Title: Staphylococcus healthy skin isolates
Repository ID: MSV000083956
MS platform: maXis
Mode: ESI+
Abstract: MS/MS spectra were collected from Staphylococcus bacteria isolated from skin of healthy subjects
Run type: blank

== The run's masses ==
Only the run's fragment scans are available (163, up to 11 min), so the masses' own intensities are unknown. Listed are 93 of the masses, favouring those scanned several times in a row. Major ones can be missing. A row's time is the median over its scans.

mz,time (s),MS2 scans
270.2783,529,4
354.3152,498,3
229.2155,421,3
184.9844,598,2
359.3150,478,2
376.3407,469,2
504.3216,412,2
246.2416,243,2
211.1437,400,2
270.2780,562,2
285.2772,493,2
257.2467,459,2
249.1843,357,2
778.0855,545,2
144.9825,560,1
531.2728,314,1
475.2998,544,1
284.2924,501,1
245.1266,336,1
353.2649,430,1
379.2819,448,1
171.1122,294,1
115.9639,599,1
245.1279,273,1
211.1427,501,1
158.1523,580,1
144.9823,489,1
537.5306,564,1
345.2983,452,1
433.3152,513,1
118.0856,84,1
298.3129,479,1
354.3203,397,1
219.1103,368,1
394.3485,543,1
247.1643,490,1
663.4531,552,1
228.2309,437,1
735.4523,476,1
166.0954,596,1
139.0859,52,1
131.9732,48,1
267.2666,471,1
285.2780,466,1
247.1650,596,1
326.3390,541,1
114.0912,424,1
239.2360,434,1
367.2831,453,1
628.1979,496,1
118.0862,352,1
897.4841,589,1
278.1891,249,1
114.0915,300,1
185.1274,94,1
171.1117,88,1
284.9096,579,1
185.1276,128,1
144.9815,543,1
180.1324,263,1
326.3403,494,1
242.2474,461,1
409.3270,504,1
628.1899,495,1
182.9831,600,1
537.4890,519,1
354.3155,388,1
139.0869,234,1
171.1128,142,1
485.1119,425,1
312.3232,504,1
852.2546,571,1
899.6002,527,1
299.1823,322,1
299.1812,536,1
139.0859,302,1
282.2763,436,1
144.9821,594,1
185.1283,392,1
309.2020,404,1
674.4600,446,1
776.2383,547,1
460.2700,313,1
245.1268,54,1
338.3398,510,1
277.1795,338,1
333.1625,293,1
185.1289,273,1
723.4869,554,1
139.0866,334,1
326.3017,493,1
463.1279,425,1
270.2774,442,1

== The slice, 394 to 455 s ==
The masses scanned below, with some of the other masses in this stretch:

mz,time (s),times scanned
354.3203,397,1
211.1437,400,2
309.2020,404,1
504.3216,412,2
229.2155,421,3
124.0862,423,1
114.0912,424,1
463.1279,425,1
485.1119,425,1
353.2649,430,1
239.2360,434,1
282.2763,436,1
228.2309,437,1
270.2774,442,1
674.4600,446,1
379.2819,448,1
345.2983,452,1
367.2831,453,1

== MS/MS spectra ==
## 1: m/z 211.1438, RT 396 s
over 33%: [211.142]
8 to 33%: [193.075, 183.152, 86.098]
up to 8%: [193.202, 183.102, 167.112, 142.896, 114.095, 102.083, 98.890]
Ion formula C11H19N2O2+; adduct and structure open. A better scan would help confirm this.

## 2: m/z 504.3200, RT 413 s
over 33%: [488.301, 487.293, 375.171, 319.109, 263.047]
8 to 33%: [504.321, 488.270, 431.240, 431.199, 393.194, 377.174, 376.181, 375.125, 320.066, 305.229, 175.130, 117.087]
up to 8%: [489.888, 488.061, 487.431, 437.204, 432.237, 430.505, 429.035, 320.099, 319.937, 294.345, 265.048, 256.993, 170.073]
Tentatively CC(C)(C)c1cc2c(c(C(C)(C)C)c1)OP(=O)(O)Oc1c(cc(C(C)(C)C)cc1C(C)(C)C)C2 (C29H43O4P, [M+NH4]+).
Chance of each structure for C29H43O4P [M+NH4]+:
- 56% CC(C)(C)c1cc2c(c(C(C)(C)C)c1)OP(=O)(O)Oc1c(cc(C(C)(C)C)cc1C(C)(C)C)C2
- 44% something else
Assigned peaks:
- 504.321: precursor
- 487.293: C29H44O4P+ (NH3 lost)
- 375.171: C21H28O4P+
- 319.109: C17H20O4P+
- 305.229: C23H29+

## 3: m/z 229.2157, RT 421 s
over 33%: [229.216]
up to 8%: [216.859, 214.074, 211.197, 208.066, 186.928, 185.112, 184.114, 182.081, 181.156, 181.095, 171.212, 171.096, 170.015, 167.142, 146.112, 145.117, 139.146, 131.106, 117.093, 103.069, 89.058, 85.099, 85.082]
Ion formula C14H29O2+; adduct and structure open. A better scan would help confirm this.

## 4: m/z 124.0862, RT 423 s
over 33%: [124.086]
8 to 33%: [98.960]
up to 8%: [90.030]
Best ion formula, uncertain: C6H10N3+. A better scan would help confirm this.

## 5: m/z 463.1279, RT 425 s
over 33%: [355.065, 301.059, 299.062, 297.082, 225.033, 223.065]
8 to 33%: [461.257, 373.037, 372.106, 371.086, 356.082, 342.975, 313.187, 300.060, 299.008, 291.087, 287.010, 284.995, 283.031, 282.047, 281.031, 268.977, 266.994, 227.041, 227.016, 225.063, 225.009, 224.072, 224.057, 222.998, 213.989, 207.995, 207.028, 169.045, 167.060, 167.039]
Best ion formula, uncertain: C23H22F3N2O3S+. A better scan would help confirm this.

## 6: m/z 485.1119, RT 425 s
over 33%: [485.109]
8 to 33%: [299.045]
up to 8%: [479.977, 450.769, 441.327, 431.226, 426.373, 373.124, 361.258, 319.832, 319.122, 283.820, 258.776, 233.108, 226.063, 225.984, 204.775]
Best ion formula, uncertain: C23H21F3N2NaO3S+. Another ion of the same compound would help confirm this.

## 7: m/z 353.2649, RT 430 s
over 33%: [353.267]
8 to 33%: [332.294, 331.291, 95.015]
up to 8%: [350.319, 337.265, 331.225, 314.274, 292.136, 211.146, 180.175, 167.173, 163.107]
Best ion formula, uncertain: C19H38NaO4+. Another ion of the same compound would help confirm this.

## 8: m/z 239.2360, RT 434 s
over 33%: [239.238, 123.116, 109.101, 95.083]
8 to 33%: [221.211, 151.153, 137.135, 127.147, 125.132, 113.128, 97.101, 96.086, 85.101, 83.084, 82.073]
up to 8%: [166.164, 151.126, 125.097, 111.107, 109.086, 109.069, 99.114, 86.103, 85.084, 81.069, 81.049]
Ion formula C16H31O+; adduct and structure open. A better scan would help confirm this. Much of the strong signal is not assigned to this ion.

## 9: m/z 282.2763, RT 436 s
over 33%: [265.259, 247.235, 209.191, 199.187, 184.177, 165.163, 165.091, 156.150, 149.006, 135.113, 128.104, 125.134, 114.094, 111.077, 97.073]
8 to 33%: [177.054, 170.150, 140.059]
Best ion formula, uncertain: C18H36NO+. A better scan would help confirm this.

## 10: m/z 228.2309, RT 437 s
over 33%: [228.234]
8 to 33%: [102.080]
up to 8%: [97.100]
Best ion formula, uncertain: C14H30NO+. A better scan would help confirm this.

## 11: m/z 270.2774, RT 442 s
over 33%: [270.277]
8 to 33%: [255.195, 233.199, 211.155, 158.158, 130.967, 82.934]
Best ion formula, uncertain: C17H36NO+. A better scan would help confirm this.

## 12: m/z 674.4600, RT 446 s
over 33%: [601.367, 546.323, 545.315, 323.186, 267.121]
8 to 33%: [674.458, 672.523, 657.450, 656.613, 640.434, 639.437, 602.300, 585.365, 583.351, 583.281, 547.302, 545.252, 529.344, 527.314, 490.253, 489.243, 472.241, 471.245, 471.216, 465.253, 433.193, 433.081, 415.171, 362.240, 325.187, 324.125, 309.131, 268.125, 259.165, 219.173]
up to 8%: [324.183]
Tentatively CC(C)(C)c1cc(CCC(=O)OCC(CO)(CO)COC(=O)CCc2cc(C(C)(C)C)c(O)c(C(C)(C)C)c2)cc(C(C)(C)C)c1O (C39H60O8, [M+NH4]+). Likely class: Benzene and substituted derivatives. A better scan would help confirm this.
Chance of each structure for C39H60O8 [M+NH4]+:
- 67% CC(C)(C)c1cc(CCC(=O)OCC(CO)(CO)COC(=O)CCc2cc(C(C)(C)C)c(O)c(C(C)(C)C)c2)cc(C(C)(C)C)c1O
- 33% something else
Assigned peaks:
- 674.458: precursor
- 601.367: C35H53O8+ (C4H11N lost)
- 545.315: C31H45O8+
- 489.243: C27H37O8+
- 465.253: C25H37O8+
- 325.187: C14H29O8+
- 324.183: C17H26NO5+
- 324.125: C19H18NO4+
- 323.186: C18H27O5+
- 309.131: C16H21O6+
- 267.121: C14H19O5+
- 219.173: C15H23O+

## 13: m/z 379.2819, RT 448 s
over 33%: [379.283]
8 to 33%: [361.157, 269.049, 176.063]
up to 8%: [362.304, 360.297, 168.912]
Ion formula C21H40NaO4+; adduct and structure open. Another ion of the same compound would help confirm this.

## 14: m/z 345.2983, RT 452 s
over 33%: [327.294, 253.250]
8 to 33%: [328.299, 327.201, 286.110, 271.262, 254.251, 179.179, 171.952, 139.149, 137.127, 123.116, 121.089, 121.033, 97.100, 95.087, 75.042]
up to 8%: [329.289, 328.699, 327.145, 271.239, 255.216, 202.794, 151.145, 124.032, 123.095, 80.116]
Likely the lipid MG 17:0 (C20H40O4, [M+H]+).
Assigned peaks:
- 271.262: C17H35O2+ (C3H6O2 lost)
- 253.250: C17H33O+ (C3H8O3 lost)
- 179.179: C13H23+
- 139.149: C10H19+
- 123.116: C9H15+
- 97.100: C7H13+
- 75.042: C3H7O2+

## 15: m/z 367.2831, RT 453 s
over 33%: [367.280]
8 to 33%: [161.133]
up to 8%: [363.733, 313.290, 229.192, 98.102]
Appears at about the same time as scan 14, and the two masses fit one molecule, C20H40O4, as [M+H]+ there and [M+Na]+ here. The ion is then C20H40NaO4+.

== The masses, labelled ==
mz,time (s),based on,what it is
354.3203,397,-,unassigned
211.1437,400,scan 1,probably C11H19N2O2+
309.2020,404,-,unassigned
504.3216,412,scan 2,"tentatively CC(C)(C)c1cc2c(c(C(C)(C)C)c1)OP(=O)(O)Oc1c(cc(C(C)(C)C)cc1C(C)(C)C)C2, C29H43O4P [M+NH4]+, usually a lab contaminant"
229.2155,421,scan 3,probably C14H29O2+
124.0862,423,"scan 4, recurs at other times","tentatively C6H10N3+ (perhaps background, or a peak's tail)"
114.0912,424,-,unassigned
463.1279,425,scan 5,tentatively C23H22F3N2O3S+
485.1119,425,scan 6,tentatively C23H21F3N2NaO3S+
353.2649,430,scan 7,tentatively C19H38NaO4+
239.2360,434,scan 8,probably C16H31O+ (the spectrum may be mixed)
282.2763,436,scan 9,tentatively C18H36NO+
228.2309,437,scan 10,tentatively C14H30NO+
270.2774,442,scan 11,tentatively C17H36NO+
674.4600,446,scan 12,"tentatively CC(C)(C)c1cc(CCC(=O)OCC(CO)(CO)COC(=O)CCc2cc(C(C)(C)C)c(O)c(C(C)(C)C)c2)cc(C(C)(C)C)c1O, C39H60O8 [M+NH4]+, usually a lab contaminant"
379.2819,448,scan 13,probably C21H40NaO4+
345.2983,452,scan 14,"likely MG 17:0, C20H40O4 [M+H]+"
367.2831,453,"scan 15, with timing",probably [M+Na]+ of the molecule that gives 345.2983 (likely MG 17:0)

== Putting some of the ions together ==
- At 452 s, 2 masses probably come from one molecule, likely MG 17:0 (C20H40O4): 345.2983 [M+H]+ and 367.2831 [M+Na]+.